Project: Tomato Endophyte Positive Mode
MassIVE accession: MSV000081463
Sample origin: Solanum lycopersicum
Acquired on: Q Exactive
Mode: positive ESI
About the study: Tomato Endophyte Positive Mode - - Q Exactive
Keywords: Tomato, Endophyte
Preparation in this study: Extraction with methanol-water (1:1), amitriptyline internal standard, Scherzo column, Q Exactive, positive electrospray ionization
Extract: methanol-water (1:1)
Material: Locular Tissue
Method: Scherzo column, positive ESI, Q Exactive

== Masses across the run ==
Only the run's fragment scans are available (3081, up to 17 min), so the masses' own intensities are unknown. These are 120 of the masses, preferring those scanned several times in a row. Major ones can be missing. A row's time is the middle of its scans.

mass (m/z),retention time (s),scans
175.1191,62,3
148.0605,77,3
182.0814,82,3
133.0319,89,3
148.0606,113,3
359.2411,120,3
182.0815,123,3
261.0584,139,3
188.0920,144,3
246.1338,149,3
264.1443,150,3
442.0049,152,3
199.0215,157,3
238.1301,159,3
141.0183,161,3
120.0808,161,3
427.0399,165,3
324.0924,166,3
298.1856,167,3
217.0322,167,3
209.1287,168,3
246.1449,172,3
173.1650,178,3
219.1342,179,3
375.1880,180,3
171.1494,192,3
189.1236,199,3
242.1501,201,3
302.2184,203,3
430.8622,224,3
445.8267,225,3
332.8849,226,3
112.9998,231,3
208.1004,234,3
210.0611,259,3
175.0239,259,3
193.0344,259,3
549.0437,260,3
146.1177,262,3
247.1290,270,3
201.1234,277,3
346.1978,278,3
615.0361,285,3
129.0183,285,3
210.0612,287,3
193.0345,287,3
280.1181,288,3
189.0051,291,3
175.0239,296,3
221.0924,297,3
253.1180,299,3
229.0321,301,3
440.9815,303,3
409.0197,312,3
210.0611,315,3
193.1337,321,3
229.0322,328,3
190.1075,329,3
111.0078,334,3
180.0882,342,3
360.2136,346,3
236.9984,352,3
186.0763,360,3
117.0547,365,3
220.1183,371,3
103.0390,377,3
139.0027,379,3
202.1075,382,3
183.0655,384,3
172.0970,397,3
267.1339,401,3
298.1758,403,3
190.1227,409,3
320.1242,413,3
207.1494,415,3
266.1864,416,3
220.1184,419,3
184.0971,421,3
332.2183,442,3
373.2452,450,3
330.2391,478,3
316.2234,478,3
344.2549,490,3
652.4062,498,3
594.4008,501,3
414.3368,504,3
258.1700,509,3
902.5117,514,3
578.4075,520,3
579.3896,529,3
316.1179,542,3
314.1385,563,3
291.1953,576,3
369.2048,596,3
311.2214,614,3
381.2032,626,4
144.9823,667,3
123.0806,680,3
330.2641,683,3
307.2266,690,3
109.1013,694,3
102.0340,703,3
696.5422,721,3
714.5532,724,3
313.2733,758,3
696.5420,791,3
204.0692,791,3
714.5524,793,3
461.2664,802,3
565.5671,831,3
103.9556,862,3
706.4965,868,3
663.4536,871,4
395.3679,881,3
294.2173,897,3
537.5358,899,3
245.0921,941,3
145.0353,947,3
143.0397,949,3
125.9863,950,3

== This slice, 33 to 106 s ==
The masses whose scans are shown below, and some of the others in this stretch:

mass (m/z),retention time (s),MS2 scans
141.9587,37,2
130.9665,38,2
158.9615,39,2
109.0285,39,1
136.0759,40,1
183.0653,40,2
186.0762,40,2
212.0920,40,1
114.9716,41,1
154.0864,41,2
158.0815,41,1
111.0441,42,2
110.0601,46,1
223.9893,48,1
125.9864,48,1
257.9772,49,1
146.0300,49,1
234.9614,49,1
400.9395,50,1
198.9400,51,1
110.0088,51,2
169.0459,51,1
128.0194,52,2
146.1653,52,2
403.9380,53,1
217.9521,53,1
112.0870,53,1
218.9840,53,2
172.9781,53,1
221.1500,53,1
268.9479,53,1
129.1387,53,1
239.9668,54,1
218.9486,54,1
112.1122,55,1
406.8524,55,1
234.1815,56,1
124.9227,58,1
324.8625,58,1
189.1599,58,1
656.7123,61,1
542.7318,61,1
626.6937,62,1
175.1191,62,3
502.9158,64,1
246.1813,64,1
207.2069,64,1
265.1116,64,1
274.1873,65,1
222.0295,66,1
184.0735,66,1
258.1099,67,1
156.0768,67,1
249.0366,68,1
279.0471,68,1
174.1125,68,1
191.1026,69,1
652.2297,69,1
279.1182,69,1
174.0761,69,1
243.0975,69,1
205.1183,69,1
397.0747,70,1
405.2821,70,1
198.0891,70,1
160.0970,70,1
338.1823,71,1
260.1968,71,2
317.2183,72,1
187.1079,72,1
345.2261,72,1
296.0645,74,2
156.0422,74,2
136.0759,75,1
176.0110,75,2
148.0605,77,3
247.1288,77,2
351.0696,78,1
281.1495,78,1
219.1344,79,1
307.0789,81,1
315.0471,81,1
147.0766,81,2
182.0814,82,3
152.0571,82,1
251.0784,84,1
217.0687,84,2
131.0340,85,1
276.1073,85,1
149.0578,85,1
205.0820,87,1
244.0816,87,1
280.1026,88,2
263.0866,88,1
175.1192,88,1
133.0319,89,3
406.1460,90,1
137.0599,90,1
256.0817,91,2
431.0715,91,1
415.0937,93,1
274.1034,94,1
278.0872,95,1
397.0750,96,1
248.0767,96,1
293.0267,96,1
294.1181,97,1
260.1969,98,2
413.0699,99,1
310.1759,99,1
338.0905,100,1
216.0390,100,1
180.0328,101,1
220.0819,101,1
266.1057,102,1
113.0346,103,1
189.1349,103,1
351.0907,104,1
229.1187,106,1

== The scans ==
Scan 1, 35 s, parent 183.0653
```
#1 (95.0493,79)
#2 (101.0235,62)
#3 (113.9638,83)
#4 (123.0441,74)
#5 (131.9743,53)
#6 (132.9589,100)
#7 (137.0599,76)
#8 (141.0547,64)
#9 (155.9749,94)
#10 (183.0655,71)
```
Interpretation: The ion is C9H11O4+. (p = 1.00).
Fragment ions: 183.0655 precursor; 141.0547 C7H9O3+ (C2H2O lost); 137.0599 C8H9O2+ (CH2O2 lost); 123.0441 C7H7O2+ (C2H4O2 lost); 101.0235 C4H5O3+ (C5H6O lost); 95.0493 C6H7O+ (C3H4O3 lost)

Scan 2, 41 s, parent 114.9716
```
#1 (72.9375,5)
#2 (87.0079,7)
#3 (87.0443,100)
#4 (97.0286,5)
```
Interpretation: Likely inorganic or metal-containing ion. (p = 0.80)

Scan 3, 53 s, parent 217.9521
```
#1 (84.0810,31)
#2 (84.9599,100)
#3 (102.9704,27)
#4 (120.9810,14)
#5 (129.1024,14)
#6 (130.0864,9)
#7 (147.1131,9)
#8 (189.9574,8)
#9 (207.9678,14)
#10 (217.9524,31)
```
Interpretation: Likely inorganic or metal-containing ion. (p = 0.80)

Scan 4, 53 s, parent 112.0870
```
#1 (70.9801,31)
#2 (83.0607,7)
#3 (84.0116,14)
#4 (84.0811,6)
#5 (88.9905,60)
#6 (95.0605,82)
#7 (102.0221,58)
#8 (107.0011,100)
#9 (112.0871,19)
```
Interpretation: The ion is C5H10N3+. Much of the strong signal is not assigned to this ion.

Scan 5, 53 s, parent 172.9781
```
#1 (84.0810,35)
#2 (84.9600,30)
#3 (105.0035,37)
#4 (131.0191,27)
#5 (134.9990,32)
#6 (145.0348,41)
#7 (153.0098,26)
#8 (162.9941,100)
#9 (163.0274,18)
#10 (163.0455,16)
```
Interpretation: Likely inorganic or metal-containing ion. A better scan would help confirm this. (p = 0.59)

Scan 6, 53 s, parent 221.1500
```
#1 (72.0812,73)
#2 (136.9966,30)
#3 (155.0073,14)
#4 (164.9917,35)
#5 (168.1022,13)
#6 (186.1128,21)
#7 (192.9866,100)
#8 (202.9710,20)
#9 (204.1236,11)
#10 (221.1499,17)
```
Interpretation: C9H21N2O4+; most likely C9H20N2O4 as [M+H]+. No structure assigned.

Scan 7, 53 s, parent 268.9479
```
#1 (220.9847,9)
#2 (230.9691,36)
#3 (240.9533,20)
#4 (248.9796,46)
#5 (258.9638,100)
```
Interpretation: Likely inorganic or metal-containing ion. (p = 0.80)

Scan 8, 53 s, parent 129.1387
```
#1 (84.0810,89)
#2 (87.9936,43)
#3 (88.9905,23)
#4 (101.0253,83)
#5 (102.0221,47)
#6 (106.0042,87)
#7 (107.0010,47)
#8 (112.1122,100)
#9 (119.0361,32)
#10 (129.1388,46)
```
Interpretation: C7H17N2+; most likely C7H16N2 as [M+H]+. No structure assigned. Much of the strong signal is not assigned to this ion.

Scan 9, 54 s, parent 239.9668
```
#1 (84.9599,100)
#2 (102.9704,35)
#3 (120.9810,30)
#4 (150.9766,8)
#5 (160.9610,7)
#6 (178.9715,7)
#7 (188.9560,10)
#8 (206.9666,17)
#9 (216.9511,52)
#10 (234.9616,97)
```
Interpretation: Likely inorganic or metal-containing ion. (p = 0.80)

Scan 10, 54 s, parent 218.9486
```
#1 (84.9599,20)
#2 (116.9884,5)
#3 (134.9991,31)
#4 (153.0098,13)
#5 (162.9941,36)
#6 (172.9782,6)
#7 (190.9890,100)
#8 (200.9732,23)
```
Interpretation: Likely inorganic or metal-containing ion. A better scan would help confirm this. (p = 0.75)

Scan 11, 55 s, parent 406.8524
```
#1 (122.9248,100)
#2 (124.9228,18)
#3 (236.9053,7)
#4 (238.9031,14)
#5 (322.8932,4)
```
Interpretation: Likely inorganic or metal-containing ion. (p = 0.65)

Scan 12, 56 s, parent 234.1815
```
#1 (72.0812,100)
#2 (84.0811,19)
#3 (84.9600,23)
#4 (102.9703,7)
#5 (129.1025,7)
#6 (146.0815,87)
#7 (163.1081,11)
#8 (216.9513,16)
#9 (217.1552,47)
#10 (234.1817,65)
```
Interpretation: Level 3: related to the [M+H]+ ion of N1-Acetylspermidine, CC(=O)NCCCNCCCCN, with +CH2O2 (+46.0055 Da). (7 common, 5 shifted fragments) Likely C10H23N3O3, observed as [M+H]+. The link is tentative.
Fragment ions: 234.1817 precursor; 217.1552 C10H21N2O3+ (NH3 lost); 163.1081 C6H15N2O3+ (C4H9N lost); 146.0815 C6H12NO3+ (C4H12N2 lost); 129.1025 C6H13N2O+; 84.0811 C5H10N+; 72.0812 C4H10N+

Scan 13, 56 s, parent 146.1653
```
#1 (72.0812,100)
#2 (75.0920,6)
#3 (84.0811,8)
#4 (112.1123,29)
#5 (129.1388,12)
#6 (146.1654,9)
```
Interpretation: C7H19N3, seen as [M+H]+. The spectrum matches spermidine, NCCCCNCCCN (MSI level 2).
Fragment ions: 146.1654 precursor; 129.1388 C7H17N2+ (NH3 lost); 75.0920 C3H11N2+ (C4H9N lost); 72.0812 C4H10N+ (*CCCCN)

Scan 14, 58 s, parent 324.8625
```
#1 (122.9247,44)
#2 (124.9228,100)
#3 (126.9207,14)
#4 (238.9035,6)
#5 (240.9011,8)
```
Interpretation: Likely inorganic or metal-containing ion. (p = 0.80)

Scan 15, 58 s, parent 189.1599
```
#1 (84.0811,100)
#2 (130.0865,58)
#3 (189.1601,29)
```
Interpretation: The ion is C9H21N2O2+. (p = 1.00). Likely class: Carboxylic acids and derivatives.
Fragment ions: 189.1601 precursor; 130.0865 C6H12NO2+ (C3H9N lost); 84.0811 C5H10N+

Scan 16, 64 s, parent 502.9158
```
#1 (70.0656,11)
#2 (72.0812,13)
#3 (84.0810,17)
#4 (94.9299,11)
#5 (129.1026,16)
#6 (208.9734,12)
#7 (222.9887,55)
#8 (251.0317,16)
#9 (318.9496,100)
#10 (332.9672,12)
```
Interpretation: By mass alone: 129.1026 C6H13N2O+, 84.0810 C5H10N+, 72.0812 C4H10N+, 70.0656 C4H8N+. Commonly read as 84.0810 (lysine or pipecolate immonium), though other structures fit. No formula scored well. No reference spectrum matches.

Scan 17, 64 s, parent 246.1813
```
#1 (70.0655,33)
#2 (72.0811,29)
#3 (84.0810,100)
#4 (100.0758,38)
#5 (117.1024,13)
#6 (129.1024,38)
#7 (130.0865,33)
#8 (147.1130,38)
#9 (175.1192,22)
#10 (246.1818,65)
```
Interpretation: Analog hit: Lys-C4:0 | CCCC(=O)NC(CCCCN)C(=O)O | [M+H]+ | delta +29.0265 | +CH3N. (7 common, 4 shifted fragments) That gives C11H23N3O3 ([M+H]+). Treat the relationship as a lead only.
Fragment ions: 246.1818 precursor; 147.1130 C6H15N2O2+ (C5H9NO lost); 130.0865 C6H12NO2+; 129.1024 C6H13N2O+; 117.1024 C5H13N2O+; 100.0758 C5H10NO+; 84.0810 C5H10N+; 72.0811 C4H10N+; 70.0655 C4H8N+

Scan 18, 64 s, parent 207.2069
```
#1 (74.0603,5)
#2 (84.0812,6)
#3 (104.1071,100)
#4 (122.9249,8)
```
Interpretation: Best ion formula, uncertain: C10H27N2O2+. (p = 0.77).
Fragment ions: 104.1071 C5H14NO+; 84.0812 C5H10N+; 74.0603 C3H8NO+

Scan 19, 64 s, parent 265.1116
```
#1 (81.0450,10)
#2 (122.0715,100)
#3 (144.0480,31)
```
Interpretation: The ion is C12H17N4OS+. (p = 1.00).
Fragment ions: 144.0480 C6H10NOS+; 122.0715 C6H8N3+; 81.0450 C4H5N2+

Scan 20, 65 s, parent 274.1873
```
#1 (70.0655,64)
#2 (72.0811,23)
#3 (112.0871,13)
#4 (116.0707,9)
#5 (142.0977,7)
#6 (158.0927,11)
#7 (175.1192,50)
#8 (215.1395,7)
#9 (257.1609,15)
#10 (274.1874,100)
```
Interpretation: C11H24N5O3+; most likely C11H23N5O3 as [M+H]+. No structure assigned. (p = 0.97).
Fragment ions: 274.1874 precursor; 257.1609 C11H21N4O3+ (NH3 lost); 215.1395 C10H19N2O3+ (CH5N3 lost); 175.1192 C6H15N4O2+ (C5H9NO lost); 158.0927 C6H12N3O2+; 142.0977 C6H12N3O+; 116.0707 C5H10NO2+; 112.0871 C5H10N3+; 72.0811 C4H10N+; 70.0655 C4H8N+
Possible structures for C11H23N5O3 [M+H]+ (probability): Arg-Val, CC(C)C(NC(=O)C(N)CCCNC(=N)N)C(=O)O, p=0.20; something else, p=0.80

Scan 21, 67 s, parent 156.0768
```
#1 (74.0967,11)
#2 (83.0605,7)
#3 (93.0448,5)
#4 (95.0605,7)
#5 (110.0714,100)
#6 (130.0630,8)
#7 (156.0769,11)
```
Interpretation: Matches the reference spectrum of histidine. Formula C6H9N3O2, ion [M+H]+, structure c1nc[nH]c1CC(N)C(=O)O.
Fragment ions: 156.0769 precursor; 110.0714 C5H8N3+ histidine immonium; 95.0605 C5H7N2+ (CH3NO2 lost); 93.0448 C5H5N2+ (CH5NO2 lost); 83.0605 C4H7N2+ (*Cc1cnc[nH]1)

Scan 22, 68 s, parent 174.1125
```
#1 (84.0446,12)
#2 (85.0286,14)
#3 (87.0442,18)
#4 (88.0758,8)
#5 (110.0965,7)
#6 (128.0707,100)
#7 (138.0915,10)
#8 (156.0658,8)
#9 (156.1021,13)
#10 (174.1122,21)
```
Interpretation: C8H16NO3+; most likely C8H15NO3 as [M+H]+. No structure assigned. (p = 0.84).
Fragment ions: 174.1122 precursor; 156.1021 C8H14NO2+ (H2O lost); 138.0915 C8H12NO+ (2 H2O lost); 128.0707 C6H10NO2+ (C2H6O lost); 110.0965 C7H12N+ (CH2O2 + H2O lost); 88.0758 C4H10NO+ (C4H6O2 lost); 87.0442 C4H7O2+ (C4H9NO lost); 85.0286 C4H5O2+ (C4H11NO lost); 84.0446 C4H6NO+ (C4H10O2 lost)

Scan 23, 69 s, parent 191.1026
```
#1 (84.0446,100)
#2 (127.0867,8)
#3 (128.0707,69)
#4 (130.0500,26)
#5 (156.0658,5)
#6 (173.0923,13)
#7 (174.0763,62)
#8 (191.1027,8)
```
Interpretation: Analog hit: a known compound | CC(NC(CCC(N)=O)C(=O)O)C(=O)O | [M+H]+ | delta -27.9949 | -CO. 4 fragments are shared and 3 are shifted. So [M+H]+ of C7H14N2O4. The formula is firmer than the structure.
Fragment ions: 191.1027 precursor; 174.0763 C7H12NO4+ (NH3 lost); 173.0923 C7H13N2O3+ (H2O lost); 156.0658 C7H10NO3+ (H2O + NH3 lost); 130.0500 C5H8NO3+ (C2H7NO lost); 128.0707 C6H10NO2+ (CH5NO2 lost); 127.0867 C6H11N2O+ (CH2O2 + H2O lost); 84.0446 C4H6NO+

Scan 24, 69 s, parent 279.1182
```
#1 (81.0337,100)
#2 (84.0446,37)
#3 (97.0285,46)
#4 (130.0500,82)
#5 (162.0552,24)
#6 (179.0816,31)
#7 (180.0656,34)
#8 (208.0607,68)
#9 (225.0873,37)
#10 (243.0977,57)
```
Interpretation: C10H19N2O7+; most likely C10H18N2O7 as [M+H]+. No structure assigned. (p = 0.96). Likely class: Carboxylic acids and derivatives.
Fragment ions: 243.0977 C10H15N2O5+ (2 H2O lost); 225.0873 C10H13N2O4+ (3 H2O lost); 208.0607 C10H10NO4+; 180.0656 C9H10NO3+; 179.0816 C9H11N2O2+; 162.0552 C9H8NO2+; 130.0500 C5H8NO3+; 97.0285 C5H5O2+; 84.0446 C4H6NO+; 81.0337 C5H5O+

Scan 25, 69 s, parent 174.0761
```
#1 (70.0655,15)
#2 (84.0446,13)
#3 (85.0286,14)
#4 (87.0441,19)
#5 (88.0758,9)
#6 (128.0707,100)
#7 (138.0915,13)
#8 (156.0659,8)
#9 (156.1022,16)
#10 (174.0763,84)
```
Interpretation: Appears at about the same time as scan 23, and together they fit one molecule, C7H14N2O4, as [M+H]+ there and [M+H-NH3]+ here. The ion is then C7H12NO4+.
Fragment ions: 174.0763 precursor; 156.0659 C7H10NO3+ (H2O lost); 128.0707 C6H10NO2+ (CH2O2 lost); 88.0758 C4H10NO+ (C3H2O3 lost); 87.0441 C4H7O2+ (C3H5NO2 lost); 85.0286 C4H5O2+ (C3H7NO2 lost); 84.0446 C4H6NO+ (C3H6O3 lost); 70.0655 C4H8N+

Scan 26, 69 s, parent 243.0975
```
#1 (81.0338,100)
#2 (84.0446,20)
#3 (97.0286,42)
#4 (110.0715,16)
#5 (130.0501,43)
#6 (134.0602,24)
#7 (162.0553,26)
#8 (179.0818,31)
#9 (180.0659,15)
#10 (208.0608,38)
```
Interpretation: Elutes with scan 24, and together they fit one molecule, C10H18N2O7, as [M+H]+ there and [M+H-2H2O]+ here. The ion is then C10H15N2O5+.
Fragment ions: 208.0608 C10H10NO4+ (H2O + NH3 lost); 180.0659 C9H10NO3+ (CH5NO2 lost); 179.0818 C9H11N2O2+ (CH2O2 + H2O lost); 162.0553 C9H8NO2+; 134.0602 C8H8NO+; 130.0501 C5H8NO3+; 97.0286 C5H5O2+; 84.0446 C4H6NO+; 81.0338 C5H5O+

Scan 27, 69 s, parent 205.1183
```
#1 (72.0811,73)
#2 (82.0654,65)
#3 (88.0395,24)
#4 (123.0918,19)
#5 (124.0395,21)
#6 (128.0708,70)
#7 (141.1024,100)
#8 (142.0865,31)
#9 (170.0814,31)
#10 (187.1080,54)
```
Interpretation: C8H17N2O4+; most likely C8H16N2O4 as [M+H]+. No structure assigned. (p = 0.96).
Fragment ions: 187.1080 C8H15N2O3+ (H2O lost); 170.0814 C8H12NO3+ (H2O + NH3 lost); 142.0865 C7H12NO2+ (CH5NO2 lost); 141.1024 C7H13N2O+ (CH2O2 + H2O lost); 128.0708 C6H10NO2+ (C2H7NO2 lost); 124.0395 C6H6NO2+; 123.0918 C7H11N2+; 88.0395 C3H6NO2+; 82.0654 C5H8N+; 72.0811 C4H10N+

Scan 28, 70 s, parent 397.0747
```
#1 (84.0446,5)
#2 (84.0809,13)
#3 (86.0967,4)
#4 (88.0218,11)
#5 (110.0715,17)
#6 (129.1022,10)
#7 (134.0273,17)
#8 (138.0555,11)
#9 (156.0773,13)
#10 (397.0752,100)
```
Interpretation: By mass alone: 138.0555 C7H8NO2+, 129.1022 C6H13N2O+, 110.0715 C5H8N3+, 86.0967 C5H12N+, 84.0809 C5H10N+, 84.0446 C4H6NO+. Commonly read as 110.0715 (histidine immonium), 86.0967 (leucine or isoleucine immonium), 84.0809 (lysine or pipecolate immonium), though other structures fit. Candidate ion formulas, none certain: C14H17N6O4S2+ 0.50. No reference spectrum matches.

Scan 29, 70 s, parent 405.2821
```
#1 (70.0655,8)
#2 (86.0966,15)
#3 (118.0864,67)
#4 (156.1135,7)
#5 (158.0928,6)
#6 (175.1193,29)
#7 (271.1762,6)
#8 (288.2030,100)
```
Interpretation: By mass alone: 158.0928 C6H12N3O2+, 156.1135 C7H14N3O+, 118.0864 C5H12NO2+, 86.0966 C5H12N+, 70.0655 C4H8N+. Candidate ion formulas, none certain: C17H37N6O5+ 0.33. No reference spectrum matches.

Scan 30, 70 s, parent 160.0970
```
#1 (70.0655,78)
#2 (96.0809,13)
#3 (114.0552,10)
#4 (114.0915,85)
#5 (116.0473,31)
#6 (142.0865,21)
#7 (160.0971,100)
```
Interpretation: C7H14NO3+; most likely C7H13NO3 as [M+H]+. No structure assigned. (p = 0.95).
Fragment ions: 160.0971 precursor; 142.0865 C7H12NO2+ (H2O lost); 114.0915 C6H12NO+ (CH2O2 lost); 114.0552 C5H8NO2+ (C2H6O lost); 96.0809 C6H10N+ (CH2O2 + H2O lost); 70.0655 C4H8N+ (C3H6O3 lost)
Possible structures for C7H13NO3 [M+H]+ (probability): Medicanine, O=C(O)C1CCN1CCCO, p=0.49; 1-(2-hydroxyethyl)pyrrolidine-2-carboxylic acid, O=C(O)C1CCCN1CCO, p=0.06; something else, p=0.45

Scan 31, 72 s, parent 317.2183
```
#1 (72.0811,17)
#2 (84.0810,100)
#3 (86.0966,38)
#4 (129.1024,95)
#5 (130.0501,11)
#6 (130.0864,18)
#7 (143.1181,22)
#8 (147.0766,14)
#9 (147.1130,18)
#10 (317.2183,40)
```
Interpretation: Level 3: related to the [M+H]+ ion of Lysyl-Isoleucine, CCC(C)C(NC(=O)C(N)CCCCN)C(=O)O, with +C2H3NO (+57.0215 Da). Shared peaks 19, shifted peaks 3. So [M+H]+ of C14H28N4O4. The link is tentative.
Fragment ions: 317.2183 precursor; 147.1130 C6H15N2O2+; 147.0766 C5H11N2O3+; 143.1181 C7H15N2O+; 130.0864 C6H12NO2+; 130.0501 C5H8NO3+; 129.1024 C6H13N2O+; 86.0966 C5H12N+; 84.0810 C5H10N+; 72.0811 C4H10N+

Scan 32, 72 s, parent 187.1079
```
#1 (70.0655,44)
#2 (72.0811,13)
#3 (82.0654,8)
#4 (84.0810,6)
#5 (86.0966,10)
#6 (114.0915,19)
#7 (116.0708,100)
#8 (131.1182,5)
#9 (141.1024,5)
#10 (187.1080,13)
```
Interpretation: The ion is C8H15N2O3+. (p = 1.00). Likely class: Carboxylic acids and derivatives.
Fragment ions: 187.1080 precursor; 141.1024 C7H13N2O+ (CH2O2 lost); 131.1182 C6H15N2O+ (C2O2 lost); 116.0708 C5H10NO2+ (C3H5NO lost); 114.0915 C6H12NO+ (C2H3NO2 lost); 86.0966 C5H12N+; 84.0810 C5H10N+; 82.0654 C5H8N+; 72.0811 C4H10N+; 70.0655 C4H8N+

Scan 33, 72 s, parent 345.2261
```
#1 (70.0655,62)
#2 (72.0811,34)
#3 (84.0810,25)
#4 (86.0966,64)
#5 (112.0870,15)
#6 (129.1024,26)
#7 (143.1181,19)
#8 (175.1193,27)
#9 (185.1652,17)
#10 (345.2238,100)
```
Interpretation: C14H29N6O4+; most likely C14H28N6O4 as [M+H]+. No structure assigned. (p = 0.92).
Fragment ions: 345.2238 precursor; 185.1652 C10H21N2O+; 175.1193 C6H15N4O2+; 143.1181 C7H15N2O+; 129.1024 C6H13N2O+; 112.0870 C5H10N3+; 86.0966 C5H12N+; 84.0810 C5H10N+; 72.0811 C4H10N+; 70.0655 C4H8N+

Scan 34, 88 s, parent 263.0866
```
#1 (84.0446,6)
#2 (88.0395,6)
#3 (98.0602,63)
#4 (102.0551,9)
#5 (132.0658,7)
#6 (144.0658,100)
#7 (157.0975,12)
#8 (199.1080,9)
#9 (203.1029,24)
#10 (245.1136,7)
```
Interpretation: C9H15N2O7+; most likely C9H14N2O7 as [M+H]+. No structure assigned. (p = 0.77).
Fragment ions: 157.0975 C7H13N2O2+; 144.0658 C6H10NO3+; 132.0658 C5H10NO3+; 102.0551 C4H8NO2+; 98.0602 C5H8NO+; 88.0395 C3H6NO2+; 84.0446 C4H6NO+

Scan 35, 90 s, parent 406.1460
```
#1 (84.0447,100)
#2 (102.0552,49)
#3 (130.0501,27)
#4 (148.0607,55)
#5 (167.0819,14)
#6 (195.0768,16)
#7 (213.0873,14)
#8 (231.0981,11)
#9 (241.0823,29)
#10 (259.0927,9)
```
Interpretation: Likely H-Glu-Glu-Glu-OH, NC(CCC(=O)O)C(=O)NC(CCC(=O)O)C(=O)NC(CCC(=O)O)C(=O)O or a close isomer (C15H23N3O10, [M+H]+). (p = 0.71).
Fragment ions: 259.0927 C10H15N2O6+; 241.0823 C10H13N2O5+; 231.0981 C9H15N2O5+; 213.0873 C9H13N2O4+; 195.0768 C9H11N2O3+; 167.0819 C8H11N2O2+; 148.0607 C5H10NO4+; 130.0501 C5H8NO3+; 102.0552 C4H8NO2+; 84.0447 C4H6NO+

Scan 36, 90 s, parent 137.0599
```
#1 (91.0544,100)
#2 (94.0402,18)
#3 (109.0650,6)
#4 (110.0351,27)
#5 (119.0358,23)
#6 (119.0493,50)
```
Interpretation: C8H9O2+; most likely C8H8O2 as [M+H]+. No structure assigned. (p = 0.76).
Fragment ions: 119.0493 C8H7O+ (H2O lost); 109.0650 C7H9O+ (CO lost); 91.0544 C7H7+ (CH2O2 lost)
Possible structures for C8H8O2 [M+H]+ (probability): 3,4-Dihydroxystyrene, C=Cc1ccc(O)c(O)c1, p=0.15; 2-hydroxy-3-methylcyclohepta-2,4,6-trien-1-one, Cc1ccccc(=O)c1O, p=0.04; 2'-Hydroxyacetophenone, CC(=O)c1ccccc1O, p=0.03; Phenylacetic acid, O=C(O)Cc1ccccc1, p=0.03; something else, p=0.75

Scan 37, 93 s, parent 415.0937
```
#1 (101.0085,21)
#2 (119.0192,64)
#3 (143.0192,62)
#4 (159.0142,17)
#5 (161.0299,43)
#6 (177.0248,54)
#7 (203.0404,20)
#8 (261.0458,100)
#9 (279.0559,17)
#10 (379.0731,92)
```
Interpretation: Precursor loses 2 H2O to 379.0731. No formula scored well. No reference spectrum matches.

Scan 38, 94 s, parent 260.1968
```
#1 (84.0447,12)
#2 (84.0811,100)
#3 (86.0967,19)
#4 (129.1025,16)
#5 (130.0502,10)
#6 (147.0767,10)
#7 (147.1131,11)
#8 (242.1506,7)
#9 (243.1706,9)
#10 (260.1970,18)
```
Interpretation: [M+H]+ of C12H25N3O3; a weak lead is H-Lys-Leu-OH, CC(C)CC(NC(=O)C(N)CCCCN)C(=O)O or something close to it. (p = 0.55).
Fragment ions: 260.1970 precursor; 243.1706 C12H23N2O3+ (NH3 lost); 147.1131 C6H15N2O2+; 147.0767 C5H11N2O3+; 130.0502 C5H8NO3+; 129.1025 C6H13N2O+; 86.0967 C5H12N+; 84.0811 C5H10N+; 84.0447 C4H6NO+

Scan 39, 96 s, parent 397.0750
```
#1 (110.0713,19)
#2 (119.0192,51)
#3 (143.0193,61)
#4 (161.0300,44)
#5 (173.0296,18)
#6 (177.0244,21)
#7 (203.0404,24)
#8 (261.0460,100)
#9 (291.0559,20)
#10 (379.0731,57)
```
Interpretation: By mass alone: 110.0713 C5H8N3+. Commonly read as 110.0713 (histidine immonium), though other structures fit. No formula scored well. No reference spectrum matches.

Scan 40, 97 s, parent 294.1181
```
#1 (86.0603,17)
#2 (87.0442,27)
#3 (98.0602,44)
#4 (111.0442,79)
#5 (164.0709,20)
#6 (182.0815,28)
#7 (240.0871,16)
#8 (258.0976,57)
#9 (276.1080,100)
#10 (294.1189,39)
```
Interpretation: Best ion formula, uncertain: C11H20NO8+. (p = 0.70).
Fragment ions: 294.1189 precursor; 276.1080 C11H18NO7+ (H2O lost); 258.0976 C11H16NO6+ (2 H2O lost); 240.0871 C11H14NO5+ (3 H2O lost); 182.0815 C9H12NO3+; 164.0709 C9H10NO2+; 111.0442 C6H7O2+; 98.0602 C5H8NO+; 87.0442 C4H7O2+; 86.0603 C4H8NO+

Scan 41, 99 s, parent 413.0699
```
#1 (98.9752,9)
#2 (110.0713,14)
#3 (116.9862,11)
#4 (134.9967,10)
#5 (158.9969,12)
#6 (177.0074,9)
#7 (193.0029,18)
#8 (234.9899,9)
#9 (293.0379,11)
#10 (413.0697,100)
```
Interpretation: By mass alone: 110.0713 C5H8N3+. Commonly read as 110.0713 (histidine immonium), though other structures fit. No formula scored well. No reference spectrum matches.

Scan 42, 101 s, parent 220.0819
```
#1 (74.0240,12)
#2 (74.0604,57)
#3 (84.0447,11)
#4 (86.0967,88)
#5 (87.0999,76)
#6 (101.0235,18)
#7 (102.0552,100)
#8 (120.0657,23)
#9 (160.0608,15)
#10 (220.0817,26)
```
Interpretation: [M+H]+ of C8H13NO6; a weak lead is O-succinyl-homoserine, NC(CCOC(=O)CCC(=O)O)C(=O)O or something close to it. (p = 0.53).
Fragment ions: 220.0817 precursor; 160.0608 C6H10NO4+ (C2H4O2 lost); 120.0657 C4H10NO3+; 102.0552 C4H8NO2+; 101.0235 C4H5O3+; 86.0967 C5H12N+; 84.0447 C4H6NO+; 74.0604 C3H8NO+; 74.0240 C2H4NO2+
Possible structures for C8H13NO6 [M+H]+ (probability): O-succinyl-homoserine, NC(CCOC(=O)CCC(=O)O)C(=O)O, p=0.35; something else, p=0.65

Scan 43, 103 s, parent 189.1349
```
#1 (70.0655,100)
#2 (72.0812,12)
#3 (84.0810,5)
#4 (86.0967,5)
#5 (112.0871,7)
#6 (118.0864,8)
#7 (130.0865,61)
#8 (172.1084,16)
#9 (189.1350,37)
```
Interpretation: Likely Arginine methyl ester, COC(=O)C(N)CCCN=C(N)N or a close isomer (C7H16N4O2, [M+H]+). (p = 0.79).
Fragment ions: 189.1350 precursor; 172.1084 C7H14N3O2+ (NH3 lost); 130.0865 C6H12NO2+ (CH5N3 lost); 118.0864 C5H12NO2+ (C2H5N3 lost); 112.0871 C5H10N3+ (C2H7NO2 lost); 86.0967 C5H12N+; 84.0810 C5H10N+; 72.0812 C4H10N+; 70.0655 C4H8N+

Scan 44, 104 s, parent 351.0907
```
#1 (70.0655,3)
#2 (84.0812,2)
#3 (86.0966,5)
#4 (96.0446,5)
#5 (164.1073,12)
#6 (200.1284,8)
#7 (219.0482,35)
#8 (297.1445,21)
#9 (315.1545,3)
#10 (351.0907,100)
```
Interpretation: Precursor loses C5H8O4 to 219.0482. By mass alone: 96.0446 C5H6NO+, 86.0966 C5H12N+, 84.0812 C5H10N+, 70.0655 C4H8N+. No formula scored well. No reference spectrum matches.

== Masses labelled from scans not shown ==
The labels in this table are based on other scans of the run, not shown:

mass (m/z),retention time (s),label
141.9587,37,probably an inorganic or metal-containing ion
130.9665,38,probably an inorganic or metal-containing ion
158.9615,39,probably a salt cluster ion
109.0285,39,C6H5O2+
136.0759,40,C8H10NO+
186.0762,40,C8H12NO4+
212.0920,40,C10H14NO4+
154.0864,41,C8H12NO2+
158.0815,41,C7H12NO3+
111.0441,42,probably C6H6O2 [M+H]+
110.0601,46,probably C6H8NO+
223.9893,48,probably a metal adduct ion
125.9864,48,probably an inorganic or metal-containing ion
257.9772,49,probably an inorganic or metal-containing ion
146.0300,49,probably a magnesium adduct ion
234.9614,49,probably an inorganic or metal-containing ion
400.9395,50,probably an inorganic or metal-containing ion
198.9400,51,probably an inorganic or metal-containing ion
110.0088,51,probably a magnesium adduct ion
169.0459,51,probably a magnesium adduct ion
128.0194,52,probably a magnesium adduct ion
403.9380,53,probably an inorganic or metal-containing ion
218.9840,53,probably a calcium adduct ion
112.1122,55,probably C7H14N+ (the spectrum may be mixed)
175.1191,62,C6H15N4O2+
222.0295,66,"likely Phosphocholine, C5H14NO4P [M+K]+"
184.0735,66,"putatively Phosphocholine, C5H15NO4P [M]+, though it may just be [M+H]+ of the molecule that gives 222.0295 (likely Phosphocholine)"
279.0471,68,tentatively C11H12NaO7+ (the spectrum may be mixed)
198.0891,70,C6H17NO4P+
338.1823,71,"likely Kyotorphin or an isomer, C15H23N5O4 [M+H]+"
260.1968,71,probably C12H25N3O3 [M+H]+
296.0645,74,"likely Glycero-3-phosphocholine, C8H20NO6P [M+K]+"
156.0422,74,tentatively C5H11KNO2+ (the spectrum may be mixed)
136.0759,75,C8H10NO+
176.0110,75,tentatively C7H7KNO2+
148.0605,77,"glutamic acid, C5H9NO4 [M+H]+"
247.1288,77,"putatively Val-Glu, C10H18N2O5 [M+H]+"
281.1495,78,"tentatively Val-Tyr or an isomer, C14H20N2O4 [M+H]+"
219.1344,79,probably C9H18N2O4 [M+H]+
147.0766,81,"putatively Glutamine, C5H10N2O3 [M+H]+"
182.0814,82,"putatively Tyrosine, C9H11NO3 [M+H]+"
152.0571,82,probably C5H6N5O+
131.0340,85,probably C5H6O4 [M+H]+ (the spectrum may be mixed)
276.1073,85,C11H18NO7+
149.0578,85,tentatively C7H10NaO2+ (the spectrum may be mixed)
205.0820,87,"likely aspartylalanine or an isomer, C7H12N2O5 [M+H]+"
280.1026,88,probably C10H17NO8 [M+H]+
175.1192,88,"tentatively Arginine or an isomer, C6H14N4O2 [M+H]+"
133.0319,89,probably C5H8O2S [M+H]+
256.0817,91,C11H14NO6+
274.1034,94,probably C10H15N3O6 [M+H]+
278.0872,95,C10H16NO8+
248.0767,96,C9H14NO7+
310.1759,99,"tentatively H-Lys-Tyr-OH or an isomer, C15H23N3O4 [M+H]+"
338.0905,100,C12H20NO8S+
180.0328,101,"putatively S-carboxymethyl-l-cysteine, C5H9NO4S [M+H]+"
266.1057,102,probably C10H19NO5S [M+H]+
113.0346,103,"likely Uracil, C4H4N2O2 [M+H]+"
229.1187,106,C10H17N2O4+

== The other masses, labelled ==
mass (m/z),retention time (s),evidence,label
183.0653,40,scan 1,C9H11O4+
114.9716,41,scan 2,probably an inorganic or metal-containing ion
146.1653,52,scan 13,"putatively spermidine, C7H19N3 [M+H]+"
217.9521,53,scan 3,probably an inorganic or metal-containing ion
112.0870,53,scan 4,probably C5H10N3+ (the spectrum may be mixed)
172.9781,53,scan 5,probably an inorganic or metal-containing ion
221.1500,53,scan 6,probably C9H20N2O4 [M+H]+
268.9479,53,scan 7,probably an inorganic or metal-containing ion
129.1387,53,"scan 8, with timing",probably [M+H-NH3]+ of the molecule that gives 146.1653 (putatively spermidine)
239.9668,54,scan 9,probably an inorganic or metal-containing ion
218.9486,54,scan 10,probably an inorganic or metal-containing ion
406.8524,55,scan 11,probably an inorganic or metal-containing ion
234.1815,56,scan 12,probably C10H23N3O3 [M+H]+
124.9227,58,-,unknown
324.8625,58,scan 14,probably an inorganic or metal-containing ion
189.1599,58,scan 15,C9H21N2O2+
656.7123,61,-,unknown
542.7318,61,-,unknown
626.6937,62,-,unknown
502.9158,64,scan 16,unknown
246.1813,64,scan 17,probably C11H23N3O3 [M+H]+
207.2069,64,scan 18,tentatively C10H27N2O2+
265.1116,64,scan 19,C12H17N4OS+
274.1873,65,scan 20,probably C11H23N5O3 [M+H]+
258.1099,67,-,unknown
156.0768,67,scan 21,"putatively histidine, C6H9N3O2 [M+H]+"
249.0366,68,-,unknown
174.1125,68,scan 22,probably C8H15NO3 [M+H]+
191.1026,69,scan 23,probably C7H14N2O4 [M+H]+
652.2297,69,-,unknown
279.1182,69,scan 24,probably C10H18N2O7 [M+H]+
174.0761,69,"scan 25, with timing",probably [M+H-NH3]+ of the molecule that gives 191.1026 (C7H14N2O4)
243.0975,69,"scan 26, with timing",probably [M+H-2H2O]+ of the molecule that gives 279.1182 (C10H18N2O7)
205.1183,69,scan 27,probably C8H16N2O4 [M+H]+
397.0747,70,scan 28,unknown
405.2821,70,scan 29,unknown
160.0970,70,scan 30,probably C7H13NO3 [M+H]+
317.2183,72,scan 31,probably C14H28N4O4 [M+H]+
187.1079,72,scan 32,C8H15N2O3+
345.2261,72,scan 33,probably C14H28N6O4 [M+H]+
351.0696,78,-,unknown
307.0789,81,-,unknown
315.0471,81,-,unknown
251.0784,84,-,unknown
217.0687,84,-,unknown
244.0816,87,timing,probably [M+H-2H2O]+ of the molecule that gives 280.1026 (C10H17NO8)
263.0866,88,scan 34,probably C9H14N2O7 [M+H]+
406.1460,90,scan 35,"likely H-Glu-Glu-Glu-OH or an isomer, C15H23N3O10 [M+H]+"
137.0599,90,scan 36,probably C8H8O2 [M+H]+
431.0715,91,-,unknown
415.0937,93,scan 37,unknown
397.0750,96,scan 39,unknown
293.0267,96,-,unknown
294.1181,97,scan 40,tentatively C11H20NO8+
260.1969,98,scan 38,"tentatively H-Lys-Leu-OH or an isomer, C12H25N3O3 [M+H]+"
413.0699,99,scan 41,unknown
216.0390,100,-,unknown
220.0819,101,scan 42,"tentatively O-succinyl-homoserine or an isomer, C8H13NO6 [M+H]+"
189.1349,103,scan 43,"likely Arginine methyl ester or an isomer, C7H16N4O2 [M+H]+"
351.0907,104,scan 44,unknown

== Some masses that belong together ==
- At 52 s, 2 masses probably come from one molecule, putatively spermidine (C7H19N3): 146.1653 [M+H]+ and 129.1387 [M+H-NH3]+.
- At 69 s, 2 masses probably come from one molecule, C7H14N2O4: 191.1026 [M+H]+ and 174.0761 [M+H-NH3]+.
- At 69 s, 2 masses probably come from one molecule, C10H18N2O7: 279.1182 [M+H]+ and 243.0975 [M+H-2H2O]+.
- At 88 s, 2 masses probably come from one molecule, C10H17NO8: 280.1026 [M+H]+ and 244.0816 [M+H-2H2O]+.